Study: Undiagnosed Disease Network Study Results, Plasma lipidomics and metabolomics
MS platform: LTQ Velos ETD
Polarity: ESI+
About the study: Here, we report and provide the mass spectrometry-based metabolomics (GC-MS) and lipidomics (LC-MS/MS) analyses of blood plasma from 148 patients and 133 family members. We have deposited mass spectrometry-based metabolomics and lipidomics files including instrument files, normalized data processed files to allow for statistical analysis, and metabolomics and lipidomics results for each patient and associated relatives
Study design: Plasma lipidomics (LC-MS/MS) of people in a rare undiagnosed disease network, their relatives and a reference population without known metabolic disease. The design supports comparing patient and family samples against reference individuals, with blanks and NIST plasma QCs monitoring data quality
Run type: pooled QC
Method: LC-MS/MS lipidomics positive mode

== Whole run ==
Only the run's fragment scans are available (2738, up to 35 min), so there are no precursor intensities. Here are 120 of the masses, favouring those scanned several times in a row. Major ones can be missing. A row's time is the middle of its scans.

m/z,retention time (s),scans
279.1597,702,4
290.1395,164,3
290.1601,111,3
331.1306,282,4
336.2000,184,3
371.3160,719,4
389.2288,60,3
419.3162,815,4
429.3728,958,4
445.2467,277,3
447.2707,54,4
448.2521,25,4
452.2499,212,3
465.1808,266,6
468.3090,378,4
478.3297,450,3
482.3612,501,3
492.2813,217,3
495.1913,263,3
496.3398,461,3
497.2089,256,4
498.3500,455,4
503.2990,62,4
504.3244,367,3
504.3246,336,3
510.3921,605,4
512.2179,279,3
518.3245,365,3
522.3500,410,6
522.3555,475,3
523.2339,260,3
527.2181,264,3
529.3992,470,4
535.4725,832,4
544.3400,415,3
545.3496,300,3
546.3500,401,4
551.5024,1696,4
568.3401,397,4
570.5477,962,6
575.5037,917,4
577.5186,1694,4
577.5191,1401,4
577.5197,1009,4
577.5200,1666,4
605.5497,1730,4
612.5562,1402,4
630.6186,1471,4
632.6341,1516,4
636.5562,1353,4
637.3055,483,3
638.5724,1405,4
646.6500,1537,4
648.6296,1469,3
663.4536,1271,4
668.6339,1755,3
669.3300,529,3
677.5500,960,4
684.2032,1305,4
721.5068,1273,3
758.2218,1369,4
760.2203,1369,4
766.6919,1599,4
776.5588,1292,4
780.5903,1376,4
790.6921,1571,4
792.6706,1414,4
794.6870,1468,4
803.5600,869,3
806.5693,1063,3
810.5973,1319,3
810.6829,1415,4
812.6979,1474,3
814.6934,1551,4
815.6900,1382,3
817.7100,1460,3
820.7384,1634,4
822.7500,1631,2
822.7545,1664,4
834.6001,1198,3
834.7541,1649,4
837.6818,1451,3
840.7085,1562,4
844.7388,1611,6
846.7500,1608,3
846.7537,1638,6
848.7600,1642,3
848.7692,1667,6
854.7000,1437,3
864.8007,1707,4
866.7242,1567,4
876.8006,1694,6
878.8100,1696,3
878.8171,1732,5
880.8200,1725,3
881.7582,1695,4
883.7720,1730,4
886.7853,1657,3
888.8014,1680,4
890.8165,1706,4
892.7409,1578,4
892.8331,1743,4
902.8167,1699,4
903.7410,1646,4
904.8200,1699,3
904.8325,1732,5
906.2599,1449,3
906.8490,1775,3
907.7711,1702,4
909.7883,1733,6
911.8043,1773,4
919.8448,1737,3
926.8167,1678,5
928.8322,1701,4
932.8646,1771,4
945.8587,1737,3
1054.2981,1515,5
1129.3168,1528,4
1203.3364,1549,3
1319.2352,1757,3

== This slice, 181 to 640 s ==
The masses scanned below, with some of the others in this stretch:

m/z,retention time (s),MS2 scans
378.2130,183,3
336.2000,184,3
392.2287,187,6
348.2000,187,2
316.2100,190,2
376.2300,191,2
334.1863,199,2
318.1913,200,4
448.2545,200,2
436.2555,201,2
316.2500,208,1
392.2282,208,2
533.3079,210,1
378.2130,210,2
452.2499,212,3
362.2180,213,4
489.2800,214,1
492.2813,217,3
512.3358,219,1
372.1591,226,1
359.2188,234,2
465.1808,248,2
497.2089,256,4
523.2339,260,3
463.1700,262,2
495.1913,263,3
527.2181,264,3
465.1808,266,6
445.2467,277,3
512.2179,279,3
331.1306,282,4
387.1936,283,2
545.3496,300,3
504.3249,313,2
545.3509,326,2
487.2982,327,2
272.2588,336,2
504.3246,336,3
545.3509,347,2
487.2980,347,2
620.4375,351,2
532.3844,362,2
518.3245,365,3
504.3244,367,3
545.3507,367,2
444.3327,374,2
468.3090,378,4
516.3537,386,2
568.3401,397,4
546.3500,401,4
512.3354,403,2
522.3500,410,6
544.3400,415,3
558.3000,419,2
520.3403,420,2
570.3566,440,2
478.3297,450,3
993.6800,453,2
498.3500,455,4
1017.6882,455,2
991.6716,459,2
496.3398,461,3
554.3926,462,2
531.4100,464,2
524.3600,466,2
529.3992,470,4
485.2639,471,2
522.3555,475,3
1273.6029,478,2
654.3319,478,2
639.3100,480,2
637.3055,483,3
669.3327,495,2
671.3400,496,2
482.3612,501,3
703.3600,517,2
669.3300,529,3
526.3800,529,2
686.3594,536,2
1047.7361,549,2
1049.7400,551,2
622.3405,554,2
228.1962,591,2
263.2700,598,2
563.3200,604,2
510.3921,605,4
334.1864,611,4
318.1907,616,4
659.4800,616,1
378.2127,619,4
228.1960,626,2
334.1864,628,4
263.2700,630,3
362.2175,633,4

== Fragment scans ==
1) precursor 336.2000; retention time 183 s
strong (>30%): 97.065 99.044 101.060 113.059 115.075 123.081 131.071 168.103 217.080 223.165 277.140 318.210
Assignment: Best ion formula, uncertain: C15H30NO7+. This ion alone may not settle the call.
Peaks:
168.103: C9H14NO2+
131.071: C6H11O3+
123.081: C8H11O+
115.075: C6H11O2+
113.059: C6H9O2+
101.060: C5H9O2+
99.044: C5H7O2+
97.065: C6H9O+

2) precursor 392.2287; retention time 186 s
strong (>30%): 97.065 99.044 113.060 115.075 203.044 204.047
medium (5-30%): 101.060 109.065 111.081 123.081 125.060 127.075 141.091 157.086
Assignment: Low-mass fragments fit 125.060 C7H9O2+, 123.081 C8H11O+, 115.075 C6H11O2+, 113.060 C6H9O2+, 111.081 C7H11O+. Candidate ion formulas, none certain: C19H38NO3S2+, score 0.16. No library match.

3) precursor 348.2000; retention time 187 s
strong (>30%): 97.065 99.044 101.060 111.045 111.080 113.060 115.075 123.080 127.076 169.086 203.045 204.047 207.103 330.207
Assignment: Best ion formula, uncertain: C16H30NO7+. A better scan would help confirm this.
Peaks:
169.086: C9H13O3+ (loss of C7H17NO4)
127.076: C7H11O2+
123.080: C8H11O+
115.075: C6H11O2+
113.060: C6H9O2+
111.080: C7H11O+
111.045: C6H7O2+
101.060: C5H9O2+
99.044: C5H7O2+
97.065: C6H9O+

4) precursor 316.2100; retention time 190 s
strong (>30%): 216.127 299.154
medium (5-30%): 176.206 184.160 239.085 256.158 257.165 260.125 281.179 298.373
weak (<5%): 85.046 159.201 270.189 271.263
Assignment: Best ion formula, uncertain: C16H30NO5+. A better scan would help confirm this. Some main peaks are unassigned, so the spectrum may be mixed.

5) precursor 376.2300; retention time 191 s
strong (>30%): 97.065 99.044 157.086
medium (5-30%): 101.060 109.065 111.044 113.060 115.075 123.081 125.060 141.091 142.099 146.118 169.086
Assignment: Candidate ion formulas, none certain: C16H35NNaO7+, score 0.79. The first would be C16H35NO7 as [M+Na]+. If C16H35NNaO7+: fragments: 169.086 C9H13O3+, 157.086 C8H13O3+, 146.118 C7H16NO2+, 141.091 C8H13O2+, 125.060 C7H9O2+, 123.081 C8H11O+, 115.075 C6H11O2+, 113.060 C6H9O2+, 111.044 C6H7O2+, 109.065 C7H9O+, 101.060 C5H9O2+, 99.044 C5H7O2+, 97.065 C6H9O+. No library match.

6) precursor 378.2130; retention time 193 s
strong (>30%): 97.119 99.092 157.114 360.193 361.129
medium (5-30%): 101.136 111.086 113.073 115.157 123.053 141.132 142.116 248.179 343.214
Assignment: Best ion formula, uncertain: C17H32NO8+. A better scan would help confirm this. Some main peaks are unassigned, so the spectrum may be mixed.

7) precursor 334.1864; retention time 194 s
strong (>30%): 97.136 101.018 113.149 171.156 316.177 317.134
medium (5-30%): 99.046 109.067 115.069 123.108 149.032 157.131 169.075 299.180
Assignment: Composition C15H28NO7+; not identified further. A better scan would help confirm this. Some main peaks are unassigned, so the spectrum may be mixed.

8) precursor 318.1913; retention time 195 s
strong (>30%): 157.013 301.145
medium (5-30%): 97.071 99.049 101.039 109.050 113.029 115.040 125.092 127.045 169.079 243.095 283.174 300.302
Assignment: Composition C15H28NO6+; not identified further. A better scan would help confirm this. Some main peaks are unassigned, so the spectrum may be mixed.

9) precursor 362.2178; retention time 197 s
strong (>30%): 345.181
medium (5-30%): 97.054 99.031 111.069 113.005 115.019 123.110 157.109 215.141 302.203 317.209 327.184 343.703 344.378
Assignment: Composition C17H32NO7+; not identified further. A better scan would help confirm this.

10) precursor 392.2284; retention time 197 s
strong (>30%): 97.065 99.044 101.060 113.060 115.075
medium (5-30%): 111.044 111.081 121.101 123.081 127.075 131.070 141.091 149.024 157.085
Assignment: Best ion formula, uncertain: C18H34NO8+.
Peaks:
157.085: C8H13O3+
149.024: C8H5O3+
141.091: C8H13O2+
131.070: C6H11O3+
127.075: C7H11O2+
123.081: C8H11O+
121.101: C9H13+
115.075: C6H11O2+
113.060: C6H9O2+
111.081: C7H11O+
111.044: C6H7O2+
101.060: C5H9O2+
99.044: C5H7O2+
97.065: C6H9O+

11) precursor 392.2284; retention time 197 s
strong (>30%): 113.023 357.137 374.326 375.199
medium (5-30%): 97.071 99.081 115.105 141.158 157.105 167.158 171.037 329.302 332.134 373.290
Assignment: Low-mass fragments fit 113.023 C5H5O3+, 99.081 C6H11O+. Formula: undetermined. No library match.

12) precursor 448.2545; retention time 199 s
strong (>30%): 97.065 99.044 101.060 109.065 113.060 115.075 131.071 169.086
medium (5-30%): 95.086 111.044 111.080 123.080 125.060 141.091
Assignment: Best ion formula, uncertain: C21H38NO9+.
Peaks:
169.086: C9H13O3+
141.091: C8H13O2+
131.071: C6H11O3+
125.060: C7H9O2+
123.080: C8H11O+
115.075: C6H11O2+
113.060: C6H9O2+
111.080: C7H11O+
111.044: C6H7O2+
109.065: C7H9O+
101.060: C5H9O2+
99.044: C5H7O2+
97.065: C6H9O+
95.086: C7H11+

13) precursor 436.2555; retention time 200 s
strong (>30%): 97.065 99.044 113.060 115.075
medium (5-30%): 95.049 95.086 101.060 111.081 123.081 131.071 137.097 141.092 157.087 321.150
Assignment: C20H38NO9+; most likely C20H34O9 as [M+NH4]+. No structure assigned. A better scan would help confirm this.
Peaks:
157.087: C8H13O3+
141.092: C8H13O2+
137.097: C9H13O+
131.071: C6H11O3+
123.081: C8H11O+
115.075: C6H11O2+
113.060: C6H9O2+
111.081: C7H11O+
101.060: C5H9O2+
99.044: C5H7O2+
97.065: C6H9O+
95.086: C7H11+
95.049: C6H7O+

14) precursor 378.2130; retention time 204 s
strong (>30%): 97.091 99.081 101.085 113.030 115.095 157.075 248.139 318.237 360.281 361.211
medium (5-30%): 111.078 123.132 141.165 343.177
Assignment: Mass differences fit H2O + NH3 to 343.177. Low-mass fragments fit 99.081 C6H11O+. Formula: undetermined. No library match.

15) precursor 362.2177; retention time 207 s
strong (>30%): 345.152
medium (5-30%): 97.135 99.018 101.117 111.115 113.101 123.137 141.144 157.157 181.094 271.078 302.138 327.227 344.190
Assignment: Composition C17H32NO7+; not identified further. A better scan would help confirm this. Some main peaks are unassigned, so the spectrum may be mixed.

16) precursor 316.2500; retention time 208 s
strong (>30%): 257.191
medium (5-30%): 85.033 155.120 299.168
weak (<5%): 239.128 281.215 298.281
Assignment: Best ion formula, uncertain: C17H34NO4+. A better scan would help confirm this. Some main peaks are unassigned, so the spectrum may be mixed.

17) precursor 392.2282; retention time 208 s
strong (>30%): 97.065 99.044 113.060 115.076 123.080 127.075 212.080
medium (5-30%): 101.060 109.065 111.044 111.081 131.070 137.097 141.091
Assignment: Best ion formula, uncertain: C18H34NO8+.
Peaks:
141.091: C8H13O2+
137.097: C9H13O+
131.070: C6H11O3+
127.075: C7H11O2+
123.080: C8H11O+
115.076: C6H11O2+
113.060: C6H9O2+
111.081: C7H11O+
111.044: C6H7O2+
109.065: C7H9O+
101.060: C5H9O2+
99.044: C5H7O2+
97.065: C6H9O+

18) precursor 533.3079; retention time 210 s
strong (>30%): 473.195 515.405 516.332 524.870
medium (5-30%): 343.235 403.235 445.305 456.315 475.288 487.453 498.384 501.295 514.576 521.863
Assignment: Best ion formula, uncertain: C30H45O8+. A better scan would help confirm this. Some main peaks are unassigned, so the spectrum may be mixed.

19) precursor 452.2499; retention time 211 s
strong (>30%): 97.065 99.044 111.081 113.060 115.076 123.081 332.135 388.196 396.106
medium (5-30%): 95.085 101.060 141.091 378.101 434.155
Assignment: Low-mass fragments fit 141.091 C8H13O2+, 123.081 C8H11O+, 115.076 C6H11O2+, 113.060 C6H9O2+, 111.081 C7H11O+, 95.085 C7H11+. Formula: undetermined. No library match.

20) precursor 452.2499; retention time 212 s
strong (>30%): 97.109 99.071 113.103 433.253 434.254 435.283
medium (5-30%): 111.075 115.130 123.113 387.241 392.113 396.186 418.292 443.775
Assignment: Mass differences fit C4H8 to 396.186. Formula: undetermined. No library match.

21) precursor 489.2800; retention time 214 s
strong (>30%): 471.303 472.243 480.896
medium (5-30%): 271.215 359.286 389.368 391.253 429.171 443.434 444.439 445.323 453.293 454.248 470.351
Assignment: Best ion formula, uncertain: C26H42NaO7+. A better scan would help confirm this. Some main peaks are unassigned, so the spectrum may be mixed.

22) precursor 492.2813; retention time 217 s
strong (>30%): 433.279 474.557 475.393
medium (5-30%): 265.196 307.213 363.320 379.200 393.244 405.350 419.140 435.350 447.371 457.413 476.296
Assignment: Best ion formula, uncertain: C23H42NO10+. A better scan would help confirm this. Some main peaks are unassigned, so the spectrum may be mixed.

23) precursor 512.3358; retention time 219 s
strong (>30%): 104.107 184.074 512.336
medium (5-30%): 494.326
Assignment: Tentatively the lipid LPC 16:0;O (C24H50NO8P, [M+H]+).
Peaks:
512.336: C24H51NO8P+ precursor
494.326: C24H49NO7P+ (loss of H2O)
184.074: C5H15NO4P+
104.107: C5H14NO+

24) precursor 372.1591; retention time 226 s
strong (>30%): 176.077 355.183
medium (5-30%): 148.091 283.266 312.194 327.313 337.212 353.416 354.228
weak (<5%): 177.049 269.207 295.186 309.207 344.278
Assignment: Best ion formula, uncertain: C19H23ClN5O+.

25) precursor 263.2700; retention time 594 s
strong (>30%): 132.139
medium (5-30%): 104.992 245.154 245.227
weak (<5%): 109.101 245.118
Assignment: Best ion formula, uncertain: C14H35N2O2+.
Peaks:
132.139: C7H18NO+ (loss of C7H17NO)

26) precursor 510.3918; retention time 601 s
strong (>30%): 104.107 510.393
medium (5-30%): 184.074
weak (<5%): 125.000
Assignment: Probably LPC O-18:0, C26H56NO6P, as [M+H]+.
Peaks:
510.393: C26H57NO6P+ precursor
184.074: C5H15NO4P+
125.000: C2H6O4P+
104.107: C5H14NO+

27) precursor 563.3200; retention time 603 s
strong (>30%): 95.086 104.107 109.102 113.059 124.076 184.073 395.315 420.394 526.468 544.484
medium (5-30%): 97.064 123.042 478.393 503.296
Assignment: Low-mass fragments fit 124.076 C7H10NO+, 109.102 C8H13+, 104.107 C5H14NO+, 95.086 C7H11+. Often a marker: 104.107 (choline); isomers are possible. Formula: undetermined. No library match.

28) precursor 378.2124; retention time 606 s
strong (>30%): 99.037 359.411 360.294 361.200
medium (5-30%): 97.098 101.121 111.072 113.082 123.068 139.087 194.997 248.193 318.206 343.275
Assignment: Low-mass fragments fit 139.087 C7H11N2O+, 113.082 C4H9N4+. Formula: undetermined. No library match.

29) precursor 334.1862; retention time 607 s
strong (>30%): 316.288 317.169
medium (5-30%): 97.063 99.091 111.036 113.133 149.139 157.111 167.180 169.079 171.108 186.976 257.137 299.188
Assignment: Composition C15H28NO7+; not identified further. A better scan would help confirm this. Some main peaks are unassigned, so the spectrum may be mixed.

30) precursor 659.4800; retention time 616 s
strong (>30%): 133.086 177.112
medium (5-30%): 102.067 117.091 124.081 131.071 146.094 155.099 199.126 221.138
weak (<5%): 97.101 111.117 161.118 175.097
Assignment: Low-mass fragments fit 133.086 C6H13O3+, 131.071 C6H11O3+, 117.091 C6H13O2+. Often a marker: 133.086 (polyethylene glycol unit); isomers are possible. Formula: undetermined. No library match.

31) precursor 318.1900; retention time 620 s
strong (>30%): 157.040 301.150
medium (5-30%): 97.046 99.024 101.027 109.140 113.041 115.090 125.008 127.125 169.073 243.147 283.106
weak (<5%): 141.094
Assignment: Composition C15H28NO6+; not identified further. A better scan would help confirm this.

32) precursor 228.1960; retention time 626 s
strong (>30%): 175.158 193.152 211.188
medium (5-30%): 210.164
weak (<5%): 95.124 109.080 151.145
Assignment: Composition C13H26NO2+; not identified further. A better scan would help confirm this. Some main peaks are unassigned, so the spectrum may be mixed.

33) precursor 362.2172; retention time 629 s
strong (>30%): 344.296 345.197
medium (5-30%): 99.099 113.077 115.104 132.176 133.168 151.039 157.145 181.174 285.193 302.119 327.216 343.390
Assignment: Composition C17H32NO7+; not identified further. A better scan would help confirm this. Some main peaks are unassigned, so the spectrum may be mixed.

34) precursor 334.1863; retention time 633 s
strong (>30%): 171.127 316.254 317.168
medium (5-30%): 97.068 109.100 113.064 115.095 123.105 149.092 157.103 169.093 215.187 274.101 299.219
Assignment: Low-mass fragments fit 149.092 C5H13N2O3+. Formula: undetermined. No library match.

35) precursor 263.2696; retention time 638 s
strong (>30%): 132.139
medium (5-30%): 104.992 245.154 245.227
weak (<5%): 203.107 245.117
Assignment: Best ion formula, uncertain: C14H35N2O2+.
Peaks:
132.139: C7H18NO+ (loss of C7H17NO)

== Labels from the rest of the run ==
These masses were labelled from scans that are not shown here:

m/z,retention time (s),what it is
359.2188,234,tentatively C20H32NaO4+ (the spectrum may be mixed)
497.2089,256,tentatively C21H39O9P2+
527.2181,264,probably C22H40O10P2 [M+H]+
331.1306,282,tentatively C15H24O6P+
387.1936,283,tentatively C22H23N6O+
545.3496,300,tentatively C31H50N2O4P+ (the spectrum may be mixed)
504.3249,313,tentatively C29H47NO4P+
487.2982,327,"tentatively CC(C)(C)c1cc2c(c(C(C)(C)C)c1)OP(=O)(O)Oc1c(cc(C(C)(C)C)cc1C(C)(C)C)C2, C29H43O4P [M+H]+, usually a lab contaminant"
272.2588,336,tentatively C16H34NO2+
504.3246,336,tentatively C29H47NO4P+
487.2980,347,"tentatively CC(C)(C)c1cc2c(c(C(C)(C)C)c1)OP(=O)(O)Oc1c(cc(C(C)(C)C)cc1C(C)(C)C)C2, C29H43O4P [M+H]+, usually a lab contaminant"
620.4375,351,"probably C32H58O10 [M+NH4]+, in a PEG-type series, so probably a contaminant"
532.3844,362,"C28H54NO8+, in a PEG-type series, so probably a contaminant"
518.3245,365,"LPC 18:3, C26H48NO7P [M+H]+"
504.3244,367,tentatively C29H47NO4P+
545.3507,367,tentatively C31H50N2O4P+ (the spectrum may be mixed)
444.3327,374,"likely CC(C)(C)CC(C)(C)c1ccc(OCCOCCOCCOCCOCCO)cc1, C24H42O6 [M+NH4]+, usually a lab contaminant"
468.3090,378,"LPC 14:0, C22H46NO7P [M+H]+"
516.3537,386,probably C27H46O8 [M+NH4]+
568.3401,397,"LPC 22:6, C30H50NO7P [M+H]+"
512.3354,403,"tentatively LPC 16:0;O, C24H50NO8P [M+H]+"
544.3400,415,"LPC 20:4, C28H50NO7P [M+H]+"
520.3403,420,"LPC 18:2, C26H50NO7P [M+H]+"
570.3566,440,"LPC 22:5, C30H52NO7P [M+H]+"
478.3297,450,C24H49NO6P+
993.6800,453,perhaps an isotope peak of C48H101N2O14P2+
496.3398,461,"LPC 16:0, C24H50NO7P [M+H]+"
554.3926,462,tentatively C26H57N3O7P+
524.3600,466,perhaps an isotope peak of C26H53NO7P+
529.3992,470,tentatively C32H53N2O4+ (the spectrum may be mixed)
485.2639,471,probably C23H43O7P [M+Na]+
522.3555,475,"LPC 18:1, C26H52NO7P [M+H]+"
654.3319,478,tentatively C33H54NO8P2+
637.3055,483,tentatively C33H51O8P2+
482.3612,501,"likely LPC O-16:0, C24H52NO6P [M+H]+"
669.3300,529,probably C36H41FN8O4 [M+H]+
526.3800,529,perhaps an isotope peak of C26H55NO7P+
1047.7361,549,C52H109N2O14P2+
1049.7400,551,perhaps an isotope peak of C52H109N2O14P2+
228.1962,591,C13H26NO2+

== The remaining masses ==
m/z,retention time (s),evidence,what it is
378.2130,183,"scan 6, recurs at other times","tentatively C17H32NO8+ (the spectrum may be mixed) (perhaps background, or a peak's tail)"
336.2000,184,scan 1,tentatively C15H30NO7+
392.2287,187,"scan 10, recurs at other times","tentatively C18H34NO8+ (perhaps background, or a peak's tail)"
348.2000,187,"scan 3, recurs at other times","tentatively C16H30NO7+ (perhaps background, or a peak's tail)"
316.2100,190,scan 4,tentatively C16H30NO5+ (the spectrum may be mixed)
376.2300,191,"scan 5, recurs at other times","no label (perhaps background, or a peak's tail)"
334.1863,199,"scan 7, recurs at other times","probably C15H28NO7+ (the spectrum may be mixed) (perhaps background, or a peak's tail)"
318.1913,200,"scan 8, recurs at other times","probably C15H28NO6+ (the spectrum may be mixed) (perhaps background, or a peak's tail)"
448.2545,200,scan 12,tentatively C21H38NO9+
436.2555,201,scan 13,probably C20H34O9 [M+NH4]+
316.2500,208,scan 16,tentatively C17H34NO4+ (the spectrum may be mixed)
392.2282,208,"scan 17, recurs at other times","tentatively C18H34NO8+ (perhaps background, or a peak's tail)"
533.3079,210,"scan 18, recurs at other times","tentatively C30H45O8+ (the spectrum may be mixed) (perhaps background, or a peak's tail)"
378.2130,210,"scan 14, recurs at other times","no label (perhaps background, or a peak's tail)"
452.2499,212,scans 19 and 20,no label
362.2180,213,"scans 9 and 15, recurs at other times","probably C17H32NO7+ (perhaps background, or a peak's tail)"
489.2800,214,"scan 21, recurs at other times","tentatively C26H42NaO7+ (the spectrum may be mixed) (perhaps background, or a peak's tail)"
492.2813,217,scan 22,tentatively C23H42NO10+ (the spectrum may be mixed)
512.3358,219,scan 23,"tentatively LPC 16:0;O, C24H50NO8P [M+H]+"
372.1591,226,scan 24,tentatively C19H23ClN5O+
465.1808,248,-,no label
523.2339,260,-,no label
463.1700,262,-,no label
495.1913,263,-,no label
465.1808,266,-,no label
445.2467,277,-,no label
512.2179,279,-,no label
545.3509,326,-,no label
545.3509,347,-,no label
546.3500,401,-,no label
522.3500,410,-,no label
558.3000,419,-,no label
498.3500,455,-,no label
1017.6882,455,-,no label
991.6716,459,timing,probably [2M+H]+ of the molecule that gives 496.3398 (LPC 16:0)
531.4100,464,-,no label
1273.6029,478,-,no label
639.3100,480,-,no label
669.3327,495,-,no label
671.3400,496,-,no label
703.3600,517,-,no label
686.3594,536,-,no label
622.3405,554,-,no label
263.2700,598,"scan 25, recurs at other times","tentatively C14H35N2O2+ (perhaps background, or a peak's tail)"
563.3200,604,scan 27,no label
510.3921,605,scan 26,"likely LPC O-18:0, C26H56NO6P [M+H]+"
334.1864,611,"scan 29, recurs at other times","probably C15H28NO7+ (the spectrum may be mixed) (perhaps background, or a peak's tail)"
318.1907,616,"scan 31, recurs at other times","probably C15H28NO6+ (perhaps background, or a peak's tail)"
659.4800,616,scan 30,no label
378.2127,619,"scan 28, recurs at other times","no label (perhaps background, or a peak's tail)"
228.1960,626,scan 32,probably C13H26NO2+ (the spectrum may be mixed)
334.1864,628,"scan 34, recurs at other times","no label (perhaps background, or a peak's tail)"
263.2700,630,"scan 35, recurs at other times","tentatively C14H35N2O2+ (perhaps background, or a peak's tail)"
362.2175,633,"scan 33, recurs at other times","probably C17H32NO7+ (the spectrum may be mixed) (perhaps background, or a peak's tail)"

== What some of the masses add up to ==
- At 461 s, 2 masses probably come from one molecule, LPC 16:0 (C24H50NO7P): 496.3398 [M+H]+ and 991.6716 [2M+H]+.